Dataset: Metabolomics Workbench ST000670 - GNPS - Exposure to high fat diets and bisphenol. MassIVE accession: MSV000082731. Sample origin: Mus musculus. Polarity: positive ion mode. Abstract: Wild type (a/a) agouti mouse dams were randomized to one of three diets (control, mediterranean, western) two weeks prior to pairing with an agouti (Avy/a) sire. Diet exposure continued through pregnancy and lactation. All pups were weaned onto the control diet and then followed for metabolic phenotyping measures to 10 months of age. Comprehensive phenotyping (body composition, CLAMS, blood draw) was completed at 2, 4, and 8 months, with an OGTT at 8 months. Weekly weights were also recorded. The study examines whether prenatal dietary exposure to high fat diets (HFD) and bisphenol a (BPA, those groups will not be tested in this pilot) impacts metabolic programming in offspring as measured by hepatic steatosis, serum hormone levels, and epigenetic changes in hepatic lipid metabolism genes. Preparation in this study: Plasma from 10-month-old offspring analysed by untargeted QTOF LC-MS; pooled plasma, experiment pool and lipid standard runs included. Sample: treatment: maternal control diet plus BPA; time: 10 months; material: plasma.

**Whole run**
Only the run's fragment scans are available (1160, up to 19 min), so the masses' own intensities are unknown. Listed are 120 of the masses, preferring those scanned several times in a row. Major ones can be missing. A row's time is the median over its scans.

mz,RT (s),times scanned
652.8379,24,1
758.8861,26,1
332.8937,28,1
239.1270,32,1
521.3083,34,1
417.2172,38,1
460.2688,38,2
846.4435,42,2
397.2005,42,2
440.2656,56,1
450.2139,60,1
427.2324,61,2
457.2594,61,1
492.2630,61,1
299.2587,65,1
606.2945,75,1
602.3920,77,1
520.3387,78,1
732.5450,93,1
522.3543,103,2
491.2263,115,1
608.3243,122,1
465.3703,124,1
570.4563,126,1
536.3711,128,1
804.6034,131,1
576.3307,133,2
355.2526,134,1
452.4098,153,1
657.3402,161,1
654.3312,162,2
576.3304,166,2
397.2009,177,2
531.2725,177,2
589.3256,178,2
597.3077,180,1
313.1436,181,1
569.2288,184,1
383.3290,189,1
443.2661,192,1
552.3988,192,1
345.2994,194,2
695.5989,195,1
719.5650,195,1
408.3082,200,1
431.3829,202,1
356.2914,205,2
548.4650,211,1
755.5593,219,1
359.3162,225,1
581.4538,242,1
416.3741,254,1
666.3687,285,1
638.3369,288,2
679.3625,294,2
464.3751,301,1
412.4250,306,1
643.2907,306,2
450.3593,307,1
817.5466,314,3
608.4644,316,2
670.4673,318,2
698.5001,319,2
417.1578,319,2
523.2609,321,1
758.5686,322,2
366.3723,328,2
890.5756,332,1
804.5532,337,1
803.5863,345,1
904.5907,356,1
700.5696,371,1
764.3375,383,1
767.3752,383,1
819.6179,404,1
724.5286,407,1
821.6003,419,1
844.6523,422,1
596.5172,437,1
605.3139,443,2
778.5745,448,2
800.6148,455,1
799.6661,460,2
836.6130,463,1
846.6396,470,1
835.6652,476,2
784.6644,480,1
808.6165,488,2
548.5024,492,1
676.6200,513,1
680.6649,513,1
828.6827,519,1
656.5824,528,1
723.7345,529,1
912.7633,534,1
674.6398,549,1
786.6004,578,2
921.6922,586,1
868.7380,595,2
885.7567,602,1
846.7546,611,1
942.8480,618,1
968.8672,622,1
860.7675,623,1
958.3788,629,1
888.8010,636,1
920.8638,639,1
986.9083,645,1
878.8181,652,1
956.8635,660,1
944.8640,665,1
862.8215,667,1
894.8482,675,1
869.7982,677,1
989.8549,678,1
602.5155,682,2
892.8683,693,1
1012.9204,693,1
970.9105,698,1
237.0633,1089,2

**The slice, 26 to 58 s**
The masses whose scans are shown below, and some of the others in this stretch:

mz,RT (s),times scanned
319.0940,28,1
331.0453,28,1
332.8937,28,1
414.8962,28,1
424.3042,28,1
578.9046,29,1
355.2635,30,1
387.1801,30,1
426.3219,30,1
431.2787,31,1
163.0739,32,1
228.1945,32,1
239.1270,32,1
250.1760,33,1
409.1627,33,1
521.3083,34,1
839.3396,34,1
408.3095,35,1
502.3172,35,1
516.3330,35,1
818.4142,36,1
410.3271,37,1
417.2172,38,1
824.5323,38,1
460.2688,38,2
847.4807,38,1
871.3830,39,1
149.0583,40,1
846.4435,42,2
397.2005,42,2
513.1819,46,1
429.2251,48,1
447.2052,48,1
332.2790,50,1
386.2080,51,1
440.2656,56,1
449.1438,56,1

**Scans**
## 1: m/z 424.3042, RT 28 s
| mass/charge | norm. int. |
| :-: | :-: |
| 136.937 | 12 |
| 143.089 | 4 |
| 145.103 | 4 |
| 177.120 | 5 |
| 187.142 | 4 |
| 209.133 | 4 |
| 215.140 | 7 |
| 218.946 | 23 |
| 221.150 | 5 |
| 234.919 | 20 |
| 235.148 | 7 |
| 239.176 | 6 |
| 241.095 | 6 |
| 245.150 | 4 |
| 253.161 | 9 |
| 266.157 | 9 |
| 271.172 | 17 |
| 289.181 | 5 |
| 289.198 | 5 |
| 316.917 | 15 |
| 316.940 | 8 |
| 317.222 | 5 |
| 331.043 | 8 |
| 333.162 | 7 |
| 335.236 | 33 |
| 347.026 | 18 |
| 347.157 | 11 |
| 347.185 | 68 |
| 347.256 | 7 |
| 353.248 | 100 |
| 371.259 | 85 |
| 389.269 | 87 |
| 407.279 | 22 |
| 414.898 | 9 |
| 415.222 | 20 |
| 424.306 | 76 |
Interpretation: Ion formula C24H42NO5+; adduct and structure open. Estimated probability 0.97. Class: Steroids and steroid derivatives.
Annotated peaks: 289.198 C15H29O5+ | 335.236 C24H31O+ | 347.256 C22H35O3+ loss of C2H7NO2 | 353.248 C24H33O2+ | 371.259 C24H35O3+ loss of 2 H2O + NH3 | 389.269 C24H37O4+ loss of H2O + NH3 | 407.279 C24H39O5+ loss of NH3 | 424.306 C24H42NO5+ (precursor)
Candidates for C24H38O5 [M+NH4]+, with the chance of each: 7-Ketodeoxycholic acid, CC(CCC(=O)O)C1CCC2C3C(=O)CC4CC(O)CCC4(C)C3CC(O)C12C (0.17) | 3beta,7alpha,12alpha-Trihydroxychol-5-en-24-oic Acid, CC(CCC(=O)O)C1CCC2C3C(O)C=C4CC(O)CCC4(C)C3CC(O)C12C (0.08) | not listed (0.75)

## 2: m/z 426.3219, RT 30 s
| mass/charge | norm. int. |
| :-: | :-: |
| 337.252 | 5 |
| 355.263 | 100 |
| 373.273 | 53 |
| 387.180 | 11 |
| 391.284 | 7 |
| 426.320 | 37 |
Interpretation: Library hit: cholic acid; C24H40O5; [M+NH4]+; CC(CCC(=O)O)C1CCC2C3C(O)CC4CC(O)CCC4(C)C3CC(O)C12C. Compound class: Lipids and lipid-like molecules / Steroids and steroid derivatives.
Annotated peaks: 337.252 C24H33O+ | 355.263 C24H35O2+ | 373.273 C24H37O3+ loss of 2 H2O + NH3 | 391.284 C24H39O4+ loss of H2O + NH3 | 426.320 C24H44NO5+ (precursor)

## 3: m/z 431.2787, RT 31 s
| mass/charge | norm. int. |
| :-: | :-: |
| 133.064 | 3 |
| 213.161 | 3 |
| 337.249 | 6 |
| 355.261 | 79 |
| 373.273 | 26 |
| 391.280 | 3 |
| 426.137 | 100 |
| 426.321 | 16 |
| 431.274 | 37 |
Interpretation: Appears at about the same time as scan 2, and together they fit one molecule, C24H40O5, as [M+NH4]+ there and [M+Na]+ here. So this ion is probably C24H40NaO5+.

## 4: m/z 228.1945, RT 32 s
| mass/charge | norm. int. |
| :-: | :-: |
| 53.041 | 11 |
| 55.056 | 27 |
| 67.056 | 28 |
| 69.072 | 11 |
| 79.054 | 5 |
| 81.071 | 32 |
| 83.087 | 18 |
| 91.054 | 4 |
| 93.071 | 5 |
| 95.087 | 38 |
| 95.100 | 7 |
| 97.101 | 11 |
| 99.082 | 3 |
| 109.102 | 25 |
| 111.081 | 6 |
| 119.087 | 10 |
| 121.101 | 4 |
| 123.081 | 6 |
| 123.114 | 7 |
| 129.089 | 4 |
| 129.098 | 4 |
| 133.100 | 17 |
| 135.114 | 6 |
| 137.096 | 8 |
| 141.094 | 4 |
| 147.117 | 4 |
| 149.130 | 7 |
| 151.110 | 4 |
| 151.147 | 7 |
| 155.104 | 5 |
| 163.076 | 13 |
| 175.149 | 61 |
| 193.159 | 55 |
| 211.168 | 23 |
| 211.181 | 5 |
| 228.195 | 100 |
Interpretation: Ion formula C13H26NO2+; adduct and structure open. Estimated probability 1.00. Class: Fatty Acyls.
Annotated peaks: 79.054 C6H7+ | 81.071 C6H9+ | 83.087 C6H11+ | 91.054 C7H7+ | 93.071 C7H9+ | 95.087 C7H11+ | 97.101 C7H13+ | 109.102 C8H13+ | 111.081 C7H11O+ | 121.101 C9H13+ | 123.081 C8H11O+ | 133.100 C10H13+ | 147.117 C11H15+ | 151.147 C11H19+ loss of C2H7NO2 | 175.149 C13H19+ loss of 2 H2O + NH3 | 193.159 C13H21O+ loss of H2O + NH3 | 211.168 C13H23O2+ loss of NH3 | 228.195 C13H26NO2+ (precursor)

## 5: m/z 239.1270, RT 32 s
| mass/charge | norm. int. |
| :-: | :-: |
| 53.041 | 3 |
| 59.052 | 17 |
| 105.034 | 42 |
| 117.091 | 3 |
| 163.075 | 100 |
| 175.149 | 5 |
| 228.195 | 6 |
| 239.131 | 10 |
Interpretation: Likely formula C13H18O4 ([M+H]+, ion C13H19O4+). Estimated probability 0.93. Class: Benzene and substituted derivatives.
Annotated peaks: 105.034 C7H5O+ | 163.075 C10H11O2+ loss of C3H8O2
Candidates for C13H18O4 [M+H]+, with the chance of each: 1-(2-hydroxypropoxy)propan-2-yl benzoate, CC(O)COCC(C)OC(=O)c1ccccc1 (0.09) | 3-(3-hydroxypropoxy)propyl benzoate, O=C(OCCCOCCCO)c1ccccc1 (0.04) | not listed (0.87)

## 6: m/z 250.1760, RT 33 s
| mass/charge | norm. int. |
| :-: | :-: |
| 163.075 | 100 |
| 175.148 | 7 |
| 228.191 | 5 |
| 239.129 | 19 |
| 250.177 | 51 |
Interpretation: Ion formula C13H25NNaO2+; adduct and structure open. This ion alone may not settle the call. Much of the strong signal is not assigned to this ion.

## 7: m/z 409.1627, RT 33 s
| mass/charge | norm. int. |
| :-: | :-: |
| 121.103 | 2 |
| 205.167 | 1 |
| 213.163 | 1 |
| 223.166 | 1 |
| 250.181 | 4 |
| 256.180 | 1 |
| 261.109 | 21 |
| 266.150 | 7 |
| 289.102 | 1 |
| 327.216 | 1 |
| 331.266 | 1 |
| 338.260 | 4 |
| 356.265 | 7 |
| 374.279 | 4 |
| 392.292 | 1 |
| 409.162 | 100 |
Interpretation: Likely formula C22H26O6 ([M+Na]+, ion C22H26NaO6+). This ion alone may not settle the call. Estimated probability 0.87.
Annotated peaks: 261.109 C13H18NaO4+ | 289.102 C14H18NaO5+ | 409.162 C22H26NaO6+ (precursor)

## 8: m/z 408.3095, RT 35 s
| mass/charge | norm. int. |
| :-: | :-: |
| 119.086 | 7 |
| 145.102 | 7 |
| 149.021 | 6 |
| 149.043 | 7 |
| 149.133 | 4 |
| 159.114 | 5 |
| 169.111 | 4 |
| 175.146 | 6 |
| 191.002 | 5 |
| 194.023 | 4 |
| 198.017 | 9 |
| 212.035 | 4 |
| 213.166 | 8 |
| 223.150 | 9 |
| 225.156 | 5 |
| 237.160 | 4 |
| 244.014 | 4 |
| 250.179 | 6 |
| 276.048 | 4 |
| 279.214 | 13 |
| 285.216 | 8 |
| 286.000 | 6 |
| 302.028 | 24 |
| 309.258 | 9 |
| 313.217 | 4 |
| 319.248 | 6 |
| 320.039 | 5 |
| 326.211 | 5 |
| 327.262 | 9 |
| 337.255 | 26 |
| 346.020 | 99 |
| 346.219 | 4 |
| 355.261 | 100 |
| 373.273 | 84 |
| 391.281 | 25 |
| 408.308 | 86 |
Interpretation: Ion formula C24H42NO4+; adduct and structure open. Estimated probability 0.97. Class: Steroids and steroid derivatives.
Annotated peaks: 119.086 C9H11+ | 145.102 C11H13+ | 149.133 C11H17+ | 250.179 C15H24NO2+ | 309.258 C23H33+ | 313.217 C21H29O2+ | 337.255 C24H33O+ | 355.261 C24H35O2+ loss of 2 H2O + NH3 | 373.273 C24H37O3+ loss of H2O + NH3 | 391.281 C24H39O4+ loss of NH3 | 408.308 C24H42NO4+ (precursor)
Candidates for C24H38O4 [M+NH4]+, with the chance of each: 3a,7k-chenodeoxy-cholic-acid, CC(CCC(=O)O)C1CCC2C3C(=O)CC4CC(O)CCC4(C)C3CCC12C (0.26) | CC(CCC(=O)O)C1CCC2C3CC(=O)C4CC(O)CCC4(C)C3CCC12C (0.05) | 7beta-Hydroxy-12-oxo-5beta-cholan-24-oic Acid, CC(CCC(=O)O)C1CCC2C3C(O)CC4CCCCC4(C)C3CC(=O)C12C (0.04) | 12-Ketolithocholic acid, CC(CCC(=O)O)C1CCC2C3CCC4CC(O)CCC4(C)C3CC(=O)C12C (0.04) | not listed (0.61)

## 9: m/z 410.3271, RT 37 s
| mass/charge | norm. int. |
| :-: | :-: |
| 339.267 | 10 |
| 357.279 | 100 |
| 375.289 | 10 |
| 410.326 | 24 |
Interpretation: ChenoDeoxyCholic acid, CC(CCC(=O)O)C1CCC2C3C(O)CC4CC(O)CCC4(C)C3CCC12C or a close isomer (C24H40O4, [M+NH4]+). Estimated probability 0.96. Class: Steroids and steroid derivatives.
Annotated peaks: 339.267 C24H35O+ | 357.279 C24H37O2+ loss of 2 H2O + NH3 | 375.289 C24H39O3+ loss of H2O + NH3 | 410.326 C24H44NO4+ (precursor)

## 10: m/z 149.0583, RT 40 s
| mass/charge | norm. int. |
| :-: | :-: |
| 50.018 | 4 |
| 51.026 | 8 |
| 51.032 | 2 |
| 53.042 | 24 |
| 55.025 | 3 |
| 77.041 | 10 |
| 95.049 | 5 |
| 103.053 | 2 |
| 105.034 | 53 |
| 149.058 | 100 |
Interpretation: Tentatively 2-Hydroxyethyl benzoate, O=C(OCCO)c1ccccc1 (C9H10O3, [M+H-H2O]+). Estimated probability 0.53.
Annotated peaks: 95.049 C6H7O+ loss of C3H2O | 105.034 C7H5O+ loss of C2H4O | 149.058 C9H9O2+ (precursor)
Candidates, with the chance of each: 2-Hydroxyethyl benzoate, O=C(OCCO)c1ccccc1 as [M+H-H2O]+ (0.53) | Vinyl benzoate, C=COC(=O)c1ccccc1 as [M+H]+ (0.08) | not listed (0.39)

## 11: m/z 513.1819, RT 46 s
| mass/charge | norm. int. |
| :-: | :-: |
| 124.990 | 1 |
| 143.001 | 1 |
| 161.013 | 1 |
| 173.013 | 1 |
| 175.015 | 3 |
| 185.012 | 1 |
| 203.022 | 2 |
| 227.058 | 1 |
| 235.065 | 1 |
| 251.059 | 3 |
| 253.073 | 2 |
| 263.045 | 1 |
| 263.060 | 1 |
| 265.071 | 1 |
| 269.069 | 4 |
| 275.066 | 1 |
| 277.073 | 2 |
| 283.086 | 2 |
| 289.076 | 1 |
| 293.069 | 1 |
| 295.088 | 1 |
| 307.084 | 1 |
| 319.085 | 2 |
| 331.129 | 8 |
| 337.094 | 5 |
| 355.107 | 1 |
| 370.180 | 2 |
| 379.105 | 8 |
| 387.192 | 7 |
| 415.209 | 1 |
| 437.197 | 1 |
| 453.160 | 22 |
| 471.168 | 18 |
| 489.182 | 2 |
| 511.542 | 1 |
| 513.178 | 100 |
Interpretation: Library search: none. No formula scored well. Mass differences fit C2H2O to 471.168, C2H4O2 to 453.160.

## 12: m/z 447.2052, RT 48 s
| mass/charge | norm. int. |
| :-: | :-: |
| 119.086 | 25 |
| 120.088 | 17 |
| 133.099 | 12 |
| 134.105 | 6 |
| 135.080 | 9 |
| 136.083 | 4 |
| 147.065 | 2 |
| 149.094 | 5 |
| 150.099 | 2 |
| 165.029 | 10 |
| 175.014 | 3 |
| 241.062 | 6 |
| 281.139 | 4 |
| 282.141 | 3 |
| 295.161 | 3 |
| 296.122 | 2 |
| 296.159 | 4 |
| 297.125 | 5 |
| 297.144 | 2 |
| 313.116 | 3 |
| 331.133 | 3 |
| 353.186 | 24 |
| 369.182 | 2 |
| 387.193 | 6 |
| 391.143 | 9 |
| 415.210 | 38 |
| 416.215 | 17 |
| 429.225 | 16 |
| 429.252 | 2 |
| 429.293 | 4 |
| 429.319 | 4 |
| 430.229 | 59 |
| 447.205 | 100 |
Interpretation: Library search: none. No formula scored well. Mass differences fit C4H8 to 391.143. Small ions: 119.086 C9H11+.

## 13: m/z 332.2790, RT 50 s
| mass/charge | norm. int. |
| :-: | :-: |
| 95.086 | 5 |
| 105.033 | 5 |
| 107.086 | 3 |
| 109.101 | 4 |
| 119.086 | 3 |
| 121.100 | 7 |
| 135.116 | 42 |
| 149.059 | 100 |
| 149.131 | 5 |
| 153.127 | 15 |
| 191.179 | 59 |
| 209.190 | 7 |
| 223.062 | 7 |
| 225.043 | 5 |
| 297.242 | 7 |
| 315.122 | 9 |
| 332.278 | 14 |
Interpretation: Likely formula C18H34O4 ([M+NH4]+, ion C18H38NO4+).

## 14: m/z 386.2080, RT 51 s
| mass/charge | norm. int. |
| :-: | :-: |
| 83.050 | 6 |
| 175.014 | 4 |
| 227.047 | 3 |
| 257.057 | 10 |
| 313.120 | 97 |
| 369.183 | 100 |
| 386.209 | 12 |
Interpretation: Best ion formula, uncertain: C19H33NO5P+. Estimated probability 0.57.
Annotated peaks: 83.050 C5H7O+ | 175.014 C6H8O4P+ | 257.057 C11H14O5P+ | 313.120 C15H22O5P+ loss of C4H11N | 369.183 C19H30O5P+ loss of NH3 | 386.209 C19H33NO5P+ (precursor)

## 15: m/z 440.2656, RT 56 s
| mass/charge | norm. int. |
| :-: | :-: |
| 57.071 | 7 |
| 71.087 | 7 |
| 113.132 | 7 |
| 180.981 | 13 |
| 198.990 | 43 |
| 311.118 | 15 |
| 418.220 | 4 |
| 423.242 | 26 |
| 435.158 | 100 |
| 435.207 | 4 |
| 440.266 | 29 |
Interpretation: Best ion formula, uncertain: C20H42NO7S+. A better scan would help confirm this.

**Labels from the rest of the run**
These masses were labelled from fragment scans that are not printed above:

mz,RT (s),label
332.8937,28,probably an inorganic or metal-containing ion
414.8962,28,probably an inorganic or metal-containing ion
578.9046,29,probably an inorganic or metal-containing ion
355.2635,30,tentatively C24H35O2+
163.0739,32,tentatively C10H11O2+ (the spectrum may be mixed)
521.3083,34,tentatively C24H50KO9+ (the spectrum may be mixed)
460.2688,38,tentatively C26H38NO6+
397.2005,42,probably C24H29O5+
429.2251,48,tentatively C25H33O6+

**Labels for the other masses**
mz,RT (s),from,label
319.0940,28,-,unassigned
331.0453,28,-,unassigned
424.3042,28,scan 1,C24H42NO5+
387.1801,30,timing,probably [M+H]+ of the molecule that gives 409.1627 (C22H26O6)
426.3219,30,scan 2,"putatively cholic acid, C24H40O5 [M+NH4]+"
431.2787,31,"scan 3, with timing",probably [M+Na]+ of the molecule that gives 426.3219 (putatively cholic acid)
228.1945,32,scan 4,C13H26NO2+
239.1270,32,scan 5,probably C13H18O4 [M+H]+
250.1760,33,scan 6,probably C13H25NNaO2+ (the spectrum may be mixed)
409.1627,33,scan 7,probably C22H26O6 [M+Na]+
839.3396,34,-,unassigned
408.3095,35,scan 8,C24H42NO4+
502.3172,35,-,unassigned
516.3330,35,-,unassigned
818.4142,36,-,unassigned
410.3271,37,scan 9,"ChenoDeoxyCholic acid or an isomer, C24H40O4 [M+NH4]+"
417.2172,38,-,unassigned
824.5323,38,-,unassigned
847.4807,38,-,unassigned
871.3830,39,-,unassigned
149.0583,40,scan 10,"tentatively 2-Hydroxyethyl benzoate, C9H10O3 [M+H-H2O]+, usually a lab contaminant"
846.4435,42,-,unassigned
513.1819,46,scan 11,unassigned
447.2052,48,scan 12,unassigned
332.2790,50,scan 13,probably C18H34O4 [M+NH4]+
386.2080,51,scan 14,tentatively C19H33NO5P+
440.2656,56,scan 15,tentatively C20H42NO7S+
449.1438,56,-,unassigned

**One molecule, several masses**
- At 30 s, 2 masses probably come from one molecule, putatively cholic acid (C24H40O5): 426.3219 [M+NH4]+ and 431.2787 [M+Na]+.
- At 33 s, 2 masses probably come from one molecule, C22H26O6: 409.1627 [M+Na]+ and 387.1801 [M+H]+.